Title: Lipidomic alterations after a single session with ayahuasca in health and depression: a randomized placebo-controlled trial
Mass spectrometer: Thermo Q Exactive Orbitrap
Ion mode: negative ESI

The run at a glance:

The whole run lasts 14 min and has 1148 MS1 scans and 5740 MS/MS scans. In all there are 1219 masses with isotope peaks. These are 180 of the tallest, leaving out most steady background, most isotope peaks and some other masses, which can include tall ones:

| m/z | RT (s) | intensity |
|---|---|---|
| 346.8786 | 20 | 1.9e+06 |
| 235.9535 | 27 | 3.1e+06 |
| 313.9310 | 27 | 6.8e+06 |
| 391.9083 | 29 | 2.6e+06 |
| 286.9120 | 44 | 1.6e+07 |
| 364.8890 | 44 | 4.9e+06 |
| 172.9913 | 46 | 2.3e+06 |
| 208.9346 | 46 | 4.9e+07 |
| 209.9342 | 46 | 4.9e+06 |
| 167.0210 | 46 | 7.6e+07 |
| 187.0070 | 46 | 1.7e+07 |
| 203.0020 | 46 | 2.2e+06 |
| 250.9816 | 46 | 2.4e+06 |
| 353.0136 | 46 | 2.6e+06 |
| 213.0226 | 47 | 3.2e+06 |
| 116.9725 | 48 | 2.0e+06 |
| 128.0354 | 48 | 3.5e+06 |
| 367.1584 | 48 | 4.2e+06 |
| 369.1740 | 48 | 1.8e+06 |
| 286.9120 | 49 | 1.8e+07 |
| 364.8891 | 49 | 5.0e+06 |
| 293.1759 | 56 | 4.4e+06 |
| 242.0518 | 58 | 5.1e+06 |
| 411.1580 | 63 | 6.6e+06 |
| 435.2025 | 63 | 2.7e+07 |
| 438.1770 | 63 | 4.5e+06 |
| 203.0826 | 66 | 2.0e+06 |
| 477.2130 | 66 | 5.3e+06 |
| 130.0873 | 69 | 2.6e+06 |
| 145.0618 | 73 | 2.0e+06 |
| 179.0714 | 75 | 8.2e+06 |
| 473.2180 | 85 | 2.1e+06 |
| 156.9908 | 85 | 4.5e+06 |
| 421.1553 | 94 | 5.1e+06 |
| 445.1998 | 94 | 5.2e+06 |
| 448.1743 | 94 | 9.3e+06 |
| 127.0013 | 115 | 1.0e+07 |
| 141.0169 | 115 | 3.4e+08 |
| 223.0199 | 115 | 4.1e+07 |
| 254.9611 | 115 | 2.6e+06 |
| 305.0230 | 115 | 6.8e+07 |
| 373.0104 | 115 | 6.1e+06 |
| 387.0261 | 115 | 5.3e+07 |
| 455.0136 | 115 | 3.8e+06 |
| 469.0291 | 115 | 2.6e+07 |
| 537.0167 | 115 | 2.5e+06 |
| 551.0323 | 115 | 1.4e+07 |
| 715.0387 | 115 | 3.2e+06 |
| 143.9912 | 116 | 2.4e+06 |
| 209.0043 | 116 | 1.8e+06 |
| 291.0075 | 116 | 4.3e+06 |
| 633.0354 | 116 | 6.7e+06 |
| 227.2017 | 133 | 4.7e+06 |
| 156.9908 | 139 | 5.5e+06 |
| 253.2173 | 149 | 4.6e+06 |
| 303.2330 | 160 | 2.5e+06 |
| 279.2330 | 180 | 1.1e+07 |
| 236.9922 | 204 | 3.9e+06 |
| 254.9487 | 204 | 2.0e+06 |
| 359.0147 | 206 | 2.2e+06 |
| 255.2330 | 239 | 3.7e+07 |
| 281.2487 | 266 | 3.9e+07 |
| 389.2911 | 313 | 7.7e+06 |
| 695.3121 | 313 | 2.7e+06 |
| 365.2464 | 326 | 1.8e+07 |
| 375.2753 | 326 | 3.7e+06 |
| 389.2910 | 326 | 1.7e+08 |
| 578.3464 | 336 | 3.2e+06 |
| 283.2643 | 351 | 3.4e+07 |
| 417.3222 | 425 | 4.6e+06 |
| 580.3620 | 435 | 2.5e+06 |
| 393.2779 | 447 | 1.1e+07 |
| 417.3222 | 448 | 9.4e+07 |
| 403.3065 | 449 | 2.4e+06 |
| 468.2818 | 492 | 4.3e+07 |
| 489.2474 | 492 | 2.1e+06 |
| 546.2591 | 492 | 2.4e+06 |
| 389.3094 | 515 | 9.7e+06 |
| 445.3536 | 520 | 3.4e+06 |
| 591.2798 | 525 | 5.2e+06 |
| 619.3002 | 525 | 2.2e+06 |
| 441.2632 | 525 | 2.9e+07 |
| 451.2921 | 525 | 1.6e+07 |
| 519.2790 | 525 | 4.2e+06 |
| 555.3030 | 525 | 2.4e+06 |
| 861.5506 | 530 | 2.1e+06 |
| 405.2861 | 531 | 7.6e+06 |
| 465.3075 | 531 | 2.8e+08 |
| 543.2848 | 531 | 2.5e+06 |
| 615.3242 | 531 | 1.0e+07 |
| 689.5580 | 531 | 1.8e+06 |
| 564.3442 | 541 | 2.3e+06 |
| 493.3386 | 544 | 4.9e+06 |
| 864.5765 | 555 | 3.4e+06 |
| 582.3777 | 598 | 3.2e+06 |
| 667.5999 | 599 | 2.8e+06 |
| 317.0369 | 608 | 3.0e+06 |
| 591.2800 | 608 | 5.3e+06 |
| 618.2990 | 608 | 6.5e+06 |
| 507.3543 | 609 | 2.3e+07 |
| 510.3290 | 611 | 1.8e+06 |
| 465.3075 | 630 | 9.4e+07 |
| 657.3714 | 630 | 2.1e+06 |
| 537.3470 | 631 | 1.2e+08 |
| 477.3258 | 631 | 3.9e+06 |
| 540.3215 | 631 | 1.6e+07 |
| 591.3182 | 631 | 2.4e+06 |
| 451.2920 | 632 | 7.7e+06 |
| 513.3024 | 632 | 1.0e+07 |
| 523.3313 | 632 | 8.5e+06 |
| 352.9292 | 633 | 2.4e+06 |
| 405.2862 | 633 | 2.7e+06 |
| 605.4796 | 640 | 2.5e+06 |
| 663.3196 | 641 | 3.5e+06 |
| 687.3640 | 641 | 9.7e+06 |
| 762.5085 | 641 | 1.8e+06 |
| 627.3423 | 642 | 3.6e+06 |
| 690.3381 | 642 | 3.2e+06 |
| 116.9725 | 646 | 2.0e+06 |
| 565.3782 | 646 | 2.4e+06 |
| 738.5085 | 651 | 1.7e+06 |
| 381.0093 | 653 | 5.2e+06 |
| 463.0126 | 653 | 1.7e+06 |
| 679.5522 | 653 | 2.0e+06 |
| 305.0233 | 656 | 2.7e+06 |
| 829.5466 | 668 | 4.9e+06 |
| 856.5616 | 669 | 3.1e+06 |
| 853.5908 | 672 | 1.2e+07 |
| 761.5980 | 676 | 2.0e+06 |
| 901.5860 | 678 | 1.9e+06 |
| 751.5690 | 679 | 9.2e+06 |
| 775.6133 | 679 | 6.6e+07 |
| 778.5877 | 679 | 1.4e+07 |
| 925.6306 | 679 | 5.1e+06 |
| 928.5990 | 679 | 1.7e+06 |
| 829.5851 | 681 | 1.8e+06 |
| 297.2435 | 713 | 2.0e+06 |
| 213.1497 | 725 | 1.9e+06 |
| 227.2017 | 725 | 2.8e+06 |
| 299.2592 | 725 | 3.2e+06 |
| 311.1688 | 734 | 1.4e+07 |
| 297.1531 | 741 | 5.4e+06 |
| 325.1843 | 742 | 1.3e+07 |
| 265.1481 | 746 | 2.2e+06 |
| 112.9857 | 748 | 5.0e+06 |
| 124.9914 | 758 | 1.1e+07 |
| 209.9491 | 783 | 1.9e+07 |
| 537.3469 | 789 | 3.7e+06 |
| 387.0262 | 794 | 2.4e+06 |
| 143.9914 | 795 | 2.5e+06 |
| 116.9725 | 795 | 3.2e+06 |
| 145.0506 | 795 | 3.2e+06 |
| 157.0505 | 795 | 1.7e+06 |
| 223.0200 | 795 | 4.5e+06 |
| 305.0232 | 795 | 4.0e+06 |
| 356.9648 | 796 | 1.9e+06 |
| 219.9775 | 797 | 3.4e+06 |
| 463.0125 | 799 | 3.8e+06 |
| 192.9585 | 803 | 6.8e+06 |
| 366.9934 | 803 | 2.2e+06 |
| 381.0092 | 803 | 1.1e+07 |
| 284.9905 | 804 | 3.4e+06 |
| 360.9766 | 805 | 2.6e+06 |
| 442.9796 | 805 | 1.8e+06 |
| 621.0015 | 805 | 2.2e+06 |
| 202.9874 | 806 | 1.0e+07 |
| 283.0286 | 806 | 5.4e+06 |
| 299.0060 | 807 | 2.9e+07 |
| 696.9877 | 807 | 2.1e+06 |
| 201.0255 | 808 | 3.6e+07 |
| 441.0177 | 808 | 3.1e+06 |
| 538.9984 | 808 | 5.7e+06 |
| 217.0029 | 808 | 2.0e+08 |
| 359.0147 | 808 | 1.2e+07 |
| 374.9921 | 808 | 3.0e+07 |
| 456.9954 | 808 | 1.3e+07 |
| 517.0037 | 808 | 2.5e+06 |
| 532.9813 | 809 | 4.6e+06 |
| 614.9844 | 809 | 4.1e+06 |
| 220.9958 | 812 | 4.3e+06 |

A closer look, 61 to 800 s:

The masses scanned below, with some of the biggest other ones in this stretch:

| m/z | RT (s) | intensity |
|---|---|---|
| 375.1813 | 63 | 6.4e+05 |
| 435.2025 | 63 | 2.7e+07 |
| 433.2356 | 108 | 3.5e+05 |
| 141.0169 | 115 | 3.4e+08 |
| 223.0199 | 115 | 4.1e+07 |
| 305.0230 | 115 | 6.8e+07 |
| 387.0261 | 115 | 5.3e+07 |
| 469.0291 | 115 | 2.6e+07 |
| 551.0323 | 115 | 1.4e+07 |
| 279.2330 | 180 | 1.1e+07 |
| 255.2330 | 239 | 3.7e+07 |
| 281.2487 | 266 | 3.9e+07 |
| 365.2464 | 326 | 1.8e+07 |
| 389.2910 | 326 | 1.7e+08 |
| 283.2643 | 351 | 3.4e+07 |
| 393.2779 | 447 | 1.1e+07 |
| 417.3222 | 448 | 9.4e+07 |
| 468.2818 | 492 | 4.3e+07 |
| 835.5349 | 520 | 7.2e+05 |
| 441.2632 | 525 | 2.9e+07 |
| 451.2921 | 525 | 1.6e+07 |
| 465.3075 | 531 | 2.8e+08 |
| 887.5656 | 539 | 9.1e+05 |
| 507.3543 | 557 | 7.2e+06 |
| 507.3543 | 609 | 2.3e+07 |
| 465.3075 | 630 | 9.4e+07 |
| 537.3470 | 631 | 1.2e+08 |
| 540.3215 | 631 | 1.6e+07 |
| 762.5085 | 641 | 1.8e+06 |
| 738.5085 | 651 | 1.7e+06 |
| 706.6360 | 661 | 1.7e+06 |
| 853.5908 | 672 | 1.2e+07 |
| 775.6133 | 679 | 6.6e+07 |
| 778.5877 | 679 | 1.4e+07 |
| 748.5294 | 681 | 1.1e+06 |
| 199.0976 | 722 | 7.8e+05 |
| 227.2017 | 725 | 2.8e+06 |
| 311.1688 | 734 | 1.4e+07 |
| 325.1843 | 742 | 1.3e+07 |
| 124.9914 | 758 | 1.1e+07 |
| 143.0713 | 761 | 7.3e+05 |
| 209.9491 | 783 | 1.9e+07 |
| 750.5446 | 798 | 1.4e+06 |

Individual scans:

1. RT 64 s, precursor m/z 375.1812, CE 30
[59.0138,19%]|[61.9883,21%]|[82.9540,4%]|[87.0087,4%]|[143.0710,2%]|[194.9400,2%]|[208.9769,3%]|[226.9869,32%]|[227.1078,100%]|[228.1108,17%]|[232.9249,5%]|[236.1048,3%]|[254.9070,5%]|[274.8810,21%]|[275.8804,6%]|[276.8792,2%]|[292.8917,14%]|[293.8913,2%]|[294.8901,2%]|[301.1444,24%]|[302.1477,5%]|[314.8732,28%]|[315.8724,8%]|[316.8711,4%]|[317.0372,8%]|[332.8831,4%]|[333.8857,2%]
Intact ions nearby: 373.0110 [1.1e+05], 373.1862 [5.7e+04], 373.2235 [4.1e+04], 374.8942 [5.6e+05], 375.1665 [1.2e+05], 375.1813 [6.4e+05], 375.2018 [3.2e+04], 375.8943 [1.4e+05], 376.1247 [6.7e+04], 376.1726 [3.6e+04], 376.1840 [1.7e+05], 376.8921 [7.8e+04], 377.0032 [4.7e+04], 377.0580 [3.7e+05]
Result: The ion is C21H27O6-. Class: Benzene and substituted derivatives.
Peaks:
59.0138: C2H3O2-
227.1078: C15H15O2-
301.1444: C18H21O4- loss of C3H6O2

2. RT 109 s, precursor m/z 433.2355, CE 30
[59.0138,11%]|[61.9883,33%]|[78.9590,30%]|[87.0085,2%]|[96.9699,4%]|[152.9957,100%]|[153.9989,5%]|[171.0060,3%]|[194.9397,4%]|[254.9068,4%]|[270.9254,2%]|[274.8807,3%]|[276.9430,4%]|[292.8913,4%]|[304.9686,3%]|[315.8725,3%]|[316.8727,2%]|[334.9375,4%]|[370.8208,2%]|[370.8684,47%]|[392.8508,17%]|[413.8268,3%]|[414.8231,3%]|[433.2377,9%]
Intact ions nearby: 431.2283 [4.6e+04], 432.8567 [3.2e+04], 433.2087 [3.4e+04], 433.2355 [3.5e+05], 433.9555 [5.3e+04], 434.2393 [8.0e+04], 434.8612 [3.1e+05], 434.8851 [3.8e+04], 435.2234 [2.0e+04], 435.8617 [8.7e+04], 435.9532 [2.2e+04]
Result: The ion is C21H38O7P-. Class: Glycerophospholipids.
Peaks:
59.0138: C2H3O2-
78.9590: O3P-
152.9957: C3H6O5P-
433.2377: C21H38O7P- precursor

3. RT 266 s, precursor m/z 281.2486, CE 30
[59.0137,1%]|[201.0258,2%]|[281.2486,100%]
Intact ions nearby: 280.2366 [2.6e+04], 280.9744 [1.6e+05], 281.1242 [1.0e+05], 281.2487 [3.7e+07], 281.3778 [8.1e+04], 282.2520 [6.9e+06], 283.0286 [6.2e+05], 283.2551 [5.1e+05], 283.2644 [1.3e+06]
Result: The ion is C18H33O2-.

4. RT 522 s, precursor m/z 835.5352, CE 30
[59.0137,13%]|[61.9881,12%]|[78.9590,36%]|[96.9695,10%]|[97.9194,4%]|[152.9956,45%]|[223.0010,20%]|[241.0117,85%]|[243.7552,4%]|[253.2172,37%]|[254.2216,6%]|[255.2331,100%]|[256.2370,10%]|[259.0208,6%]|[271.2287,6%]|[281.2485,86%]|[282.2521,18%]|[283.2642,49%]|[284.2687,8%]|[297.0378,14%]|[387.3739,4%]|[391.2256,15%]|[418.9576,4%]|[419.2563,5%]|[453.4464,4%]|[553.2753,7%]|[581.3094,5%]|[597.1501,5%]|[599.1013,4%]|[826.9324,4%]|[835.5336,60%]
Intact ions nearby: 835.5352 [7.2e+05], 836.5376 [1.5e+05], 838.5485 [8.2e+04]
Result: [M-H]- of PI 34:1, C43H81O13P (rule-based lipid annotation).
Peaks:
59.0137: C2H3O2-
78.9590: O3P-
96.9695: H2O4P-
152.9956: C3H6O5P-
223.0010: C6H8O7P-
241.0117: C6H10O8P-
253.2172: C16H29O2-
255.2331: C16H31O2-
271.2287: C16H31O3-
281.2485: C18H33O2-
283.2642: C18H35O2-
297.0378: C9H14O9P-
391.2256: C19H36O6P-
419.2563: C21H40O6P-
581.3094: C27H50O11P-
835.5336: C43H80O13P- precursor

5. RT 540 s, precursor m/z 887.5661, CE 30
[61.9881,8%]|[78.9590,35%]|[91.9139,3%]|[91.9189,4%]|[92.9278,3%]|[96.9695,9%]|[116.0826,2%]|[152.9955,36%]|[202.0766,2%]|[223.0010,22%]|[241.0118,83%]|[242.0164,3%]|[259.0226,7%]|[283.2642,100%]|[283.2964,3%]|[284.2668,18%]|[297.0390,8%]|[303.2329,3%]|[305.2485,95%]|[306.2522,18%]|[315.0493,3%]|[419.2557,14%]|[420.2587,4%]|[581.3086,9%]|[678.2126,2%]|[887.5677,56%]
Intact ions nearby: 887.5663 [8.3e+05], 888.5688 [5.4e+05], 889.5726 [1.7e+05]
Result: [M-H]- of PI 18:0_20:3, C47H85O13P (rule-based lipid annotation). Chain lengths come from the fragments; sn-positions and double-bond positions are open.
Peaks:
78.9590: O3P-
96.9695: H2O4P-
152.9955: C3H6O5P-
223.0010: C6H8O7P-
241.0118: C6H10O8P-
259.0226: C6H12O9P-
283.2642: C18H35O2-
297.0390: C9H14O9P-
305.2485: C20H33O2-
419.2557: C21H40O6P-
581.3086: C27H50O11P-
887.5677: C47H84O13P- precursor

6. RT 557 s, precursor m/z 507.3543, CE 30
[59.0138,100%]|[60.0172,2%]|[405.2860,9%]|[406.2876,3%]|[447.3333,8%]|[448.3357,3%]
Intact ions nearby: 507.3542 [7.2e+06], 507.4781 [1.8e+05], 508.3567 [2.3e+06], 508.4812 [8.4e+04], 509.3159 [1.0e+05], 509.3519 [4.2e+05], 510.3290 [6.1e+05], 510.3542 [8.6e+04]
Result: The ion is best explained as C26H51O9-.
Peaks:
59.0138: C2H3O2-
405.2860: C21H41O7-
447.3333: C24H47O7- loss of C2H4O2

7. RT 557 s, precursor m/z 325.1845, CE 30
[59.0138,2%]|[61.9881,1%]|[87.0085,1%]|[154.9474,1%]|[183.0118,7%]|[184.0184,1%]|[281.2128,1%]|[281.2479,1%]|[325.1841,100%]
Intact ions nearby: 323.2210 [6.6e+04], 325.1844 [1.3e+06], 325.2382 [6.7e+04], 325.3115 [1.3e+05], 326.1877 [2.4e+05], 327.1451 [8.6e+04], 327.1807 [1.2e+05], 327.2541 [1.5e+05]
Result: Ion formula probably C18H29O3S-.
Peaks:
59.0138: C2H3O2-
87.0085: C3H3O3-
183.0118: C8H7O3S-
281.2128: C17H29O3- loss of CS
325.1841: C18H29O3S- precursor

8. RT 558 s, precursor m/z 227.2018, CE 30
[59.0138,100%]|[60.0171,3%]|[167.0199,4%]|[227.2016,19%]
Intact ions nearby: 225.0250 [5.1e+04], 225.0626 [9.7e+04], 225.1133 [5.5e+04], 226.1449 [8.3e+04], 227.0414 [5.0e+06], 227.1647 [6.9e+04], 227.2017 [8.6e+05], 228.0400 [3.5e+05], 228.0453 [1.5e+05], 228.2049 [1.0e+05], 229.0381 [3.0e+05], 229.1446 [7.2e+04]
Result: C14H27O2-; most likely C14H28O2 as [M-H]-. No structure assigned.
Chance of each structure for C14H28O2 [M-H]-:
Dodecyl acetate, CCCCCCCCCCCCOC(C)=O, p=45%
other, p=55%
Peaks:
59.0138: C2H3O2-
227.2016: C14H27O2- precursor

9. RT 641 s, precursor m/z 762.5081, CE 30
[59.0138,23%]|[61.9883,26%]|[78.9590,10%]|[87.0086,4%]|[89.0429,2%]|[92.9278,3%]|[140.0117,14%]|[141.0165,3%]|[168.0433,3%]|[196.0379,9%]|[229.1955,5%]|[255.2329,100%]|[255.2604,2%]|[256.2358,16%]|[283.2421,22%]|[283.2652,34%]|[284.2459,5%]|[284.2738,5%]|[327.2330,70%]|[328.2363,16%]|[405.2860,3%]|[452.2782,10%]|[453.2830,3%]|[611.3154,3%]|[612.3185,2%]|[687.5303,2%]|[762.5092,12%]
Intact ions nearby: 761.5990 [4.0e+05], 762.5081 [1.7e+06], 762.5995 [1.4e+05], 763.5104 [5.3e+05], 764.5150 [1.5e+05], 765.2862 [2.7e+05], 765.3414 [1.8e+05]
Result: PE 16:0_22:6, C43H74NO8P, [M-H]-; phosphatidylethanolamine by its class-specific fragments.
Peaks:
59.0138: C2H3O2-
78.9590: O3P-
140.0117: C2H7NO4P-
196.0379: C5H11NO5P-
229.1955: C17H25-
255.2329: C16H31O2-
283.2421: C21H31-
327.2330: C22H31O2-
452.2782: C21H43NO7P-
762.5092: C43H73NO8P- precursor

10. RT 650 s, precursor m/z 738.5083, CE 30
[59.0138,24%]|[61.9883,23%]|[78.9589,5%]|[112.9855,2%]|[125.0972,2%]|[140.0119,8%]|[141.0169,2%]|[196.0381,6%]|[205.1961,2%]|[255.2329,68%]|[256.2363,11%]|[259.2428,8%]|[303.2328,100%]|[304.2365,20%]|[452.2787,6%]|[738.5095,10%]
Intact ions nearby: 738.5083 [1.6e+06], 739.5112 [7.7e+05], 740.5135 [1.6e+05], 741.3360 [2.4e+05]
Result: [M-H]- of PE 16:0_20:4, C41H74NO8P (rule-based lipid annotation).
Peaks:
59.0138: C2H3O2-
78.9589: O3P-
140.0119: C2H7NO4P-
196.0381: C5H11NO5P-
255.2329: C16H31O2-
259.2428: C19H31-
303.2328: C20H31O2-
452.2787: C21H43NO7P-
738.5095: C41H73NO8P- precursor

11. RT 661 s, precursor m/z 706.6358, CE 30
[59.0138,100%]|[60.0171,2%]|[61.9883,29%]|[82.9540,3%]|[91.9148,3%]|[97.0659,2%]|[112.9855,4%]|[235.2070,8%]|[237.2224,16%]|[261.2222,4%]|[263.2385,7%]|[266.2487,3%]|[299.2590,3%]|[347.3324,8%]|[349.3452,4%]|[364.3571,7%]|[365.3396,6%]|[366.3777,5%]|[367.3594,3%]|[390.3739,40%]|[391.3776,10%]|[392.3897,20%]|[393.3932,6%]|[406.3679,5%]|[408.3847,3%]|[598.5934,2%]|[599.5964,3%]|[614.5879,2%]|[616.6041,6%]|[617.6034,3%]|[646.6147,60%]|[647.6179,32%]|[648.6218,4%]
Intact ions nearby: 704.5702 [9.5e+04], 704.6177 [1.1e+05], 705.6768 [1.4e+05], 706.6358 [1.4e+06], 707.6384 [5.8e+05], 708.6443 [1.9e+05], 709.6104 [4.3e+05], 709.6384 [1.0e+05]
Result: The ion is C44H84NO5-.
Peaks:
59.0138: C2H3O2-
235.2070: C16H27O-
237.2224: C16H29O-
263.2385: C18H31O-
347.3324: C24H43O-
390.3739: C26H48NO-
392.3897: C26H50NO-
406.3679: C26H48NO2-
616.6041: C41H78NO2- loss of C3H6O3
646.6147: C42H80NO3- loss of C2H4O2

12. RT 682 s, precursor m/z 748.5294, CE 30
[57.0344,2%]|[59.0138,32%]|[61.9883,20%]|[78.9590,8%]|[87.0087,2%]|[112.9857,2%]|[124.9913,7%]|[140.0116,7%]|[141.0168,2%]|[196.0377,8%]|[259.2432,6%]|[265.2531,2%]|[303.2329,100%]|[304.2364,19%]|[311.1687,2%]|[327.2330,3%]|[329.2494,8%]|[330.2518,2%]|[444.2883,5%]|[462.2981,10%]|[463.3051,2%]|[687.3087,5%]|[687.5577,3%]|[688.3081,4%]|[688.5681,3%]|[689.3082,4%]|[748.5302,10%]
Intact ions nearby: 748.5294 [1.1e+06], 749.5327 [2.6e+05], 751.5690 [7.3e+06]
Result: The ion is C43H75NO7P-.
Peaks:
59.0138: C2H3O2-
78.9590: O3P-
140.0116: C2H7NO4P-
196.0377: C5H11NO5P-
259.2432: C19H31-
303.2329: C20H31O2-
329.2494: C22H33O2-
444.2883: C23H43NO5P-
462.2981: C23H45NO6P-
748.5302: C43H75NO7P- precursor

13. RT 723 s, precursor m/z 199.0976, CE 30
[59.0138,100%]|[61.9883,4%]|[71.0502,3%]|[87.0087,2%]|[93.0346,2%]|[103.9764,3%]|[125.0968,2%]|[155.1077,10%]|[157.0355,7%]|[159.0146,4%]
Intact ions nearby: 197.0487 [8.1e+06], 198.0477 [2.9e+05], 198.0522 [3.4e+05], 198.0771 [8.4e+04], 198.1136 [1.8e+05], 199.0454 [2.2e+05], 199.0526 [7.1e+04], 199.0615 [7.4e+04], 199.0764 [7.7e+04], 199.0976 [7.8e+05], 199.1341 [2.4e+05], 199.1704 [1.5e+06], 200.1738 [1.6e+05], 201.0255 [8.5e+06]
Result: The ion is C10H15O4-.
Peaks:
59.0138: C2H3O2-
155.1077: C9H15O2- loss of CO2

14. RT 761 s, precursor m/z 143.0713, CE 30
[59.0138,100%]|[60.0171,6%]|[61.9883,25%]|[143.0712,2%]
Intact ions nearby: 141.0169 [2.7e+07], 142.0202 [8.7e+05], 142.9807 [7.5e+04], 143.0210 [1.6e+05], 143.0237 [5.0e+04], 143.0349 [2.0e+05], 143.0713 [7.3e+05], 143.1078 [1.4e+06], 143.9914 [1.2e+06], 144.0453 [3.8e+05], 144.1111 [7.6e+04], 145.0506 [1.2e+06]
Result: The ion is C7H11O3-.
Peaks:
59.0138: C2H3O2- loss of C5H8O
143.0712: C7H11O3- precursor

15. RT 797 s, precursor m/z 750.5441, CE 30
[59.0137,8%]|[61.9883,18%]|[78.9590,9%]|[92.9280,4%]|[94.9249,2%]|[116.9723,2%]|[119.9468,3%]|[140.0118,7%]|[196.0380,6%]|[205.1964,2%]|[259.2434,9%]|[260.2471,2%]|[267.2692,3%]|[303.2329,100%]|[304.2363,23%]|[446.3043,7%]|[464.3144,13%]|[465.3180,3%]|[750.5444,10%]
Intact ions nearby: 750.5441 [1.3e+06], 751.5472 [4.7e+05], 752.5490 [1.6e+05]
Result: The ion is C43H77NO7P-.
Peaks:
59.0137: C2H3O2-
78.9590: O3P-
140.0118: C2H7NO4P-
196.0380: C5H11NO5P-
259.2434: C19H31-
303.2329: C20H31O2-
446.3043: C23H45NO5P-
464.3144: C23H47NO6P-
750.5444: C43H77NO7P- precursor

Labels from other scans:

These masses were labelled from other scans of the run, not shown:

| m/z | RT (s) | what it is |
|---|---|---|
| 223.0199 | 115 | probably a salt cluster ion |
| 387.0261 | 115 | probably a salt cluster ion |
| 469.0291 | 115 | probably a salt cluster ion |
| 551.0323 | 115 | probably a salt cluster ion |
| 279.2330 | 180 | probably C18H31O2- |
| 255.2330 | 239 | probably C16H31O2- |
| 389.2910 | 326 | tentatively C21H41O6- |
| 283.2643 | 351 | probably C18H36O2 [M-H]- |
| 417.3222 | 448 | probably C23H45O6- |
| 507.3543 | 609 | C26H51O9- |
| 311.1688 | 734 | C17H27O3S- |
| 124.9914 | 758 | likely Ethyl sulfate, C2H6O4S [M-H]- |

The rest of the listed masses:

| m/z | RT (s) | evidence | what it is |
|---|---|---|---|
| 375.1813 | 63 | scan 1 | C21H27O6- |
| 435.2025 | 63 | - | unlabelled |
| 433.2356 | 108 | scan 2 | C21H38O7P- |
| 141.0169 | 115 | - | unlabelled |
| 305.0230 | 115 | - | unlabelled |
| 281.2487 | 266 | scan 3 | probably C18H33O2- |
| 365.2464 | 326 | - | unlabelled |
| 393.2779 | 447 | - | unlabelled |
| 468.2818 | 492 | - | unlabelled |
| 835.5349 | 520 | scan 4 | PI 34:1, C43H81O13P [M-H]- |
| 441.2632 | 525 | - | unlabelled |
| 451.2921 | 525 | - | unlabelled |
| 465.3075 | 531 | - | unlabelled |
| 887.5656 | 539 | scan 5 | PI 18:0_20:3, C47H85O13P [M-H]- |
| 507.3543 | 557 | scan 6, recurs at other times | C26H51O9- (perhaps background, or a peak's tail) |
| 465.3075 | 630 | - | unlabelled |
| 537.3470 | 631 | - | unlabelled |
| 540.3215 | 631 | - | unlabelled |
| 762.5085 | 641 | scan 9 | PE 16:0_22:6, C43H74NO8P [M-H]- |
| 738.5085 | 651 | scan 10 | PE 16:0_20:4, C41H74NO8P [M-H]- |
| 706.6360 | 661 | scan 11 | C44H84NO5- |
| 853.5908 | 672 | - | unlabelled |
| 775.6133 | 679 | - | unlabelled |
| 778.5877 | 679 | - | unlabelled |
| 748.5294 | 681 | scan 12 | C43H75NO7P- |
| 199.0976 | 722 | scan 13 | C10H15O4- |
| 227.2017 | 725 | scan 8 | probably C14H28O2 [M-H]- |
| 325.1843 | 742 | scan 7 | tentatively C18H29O3S- |
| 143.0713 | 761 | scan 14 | C7H11O3- |
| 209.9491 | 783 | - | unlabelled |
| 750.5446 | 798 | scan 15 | C43H77NO7P- |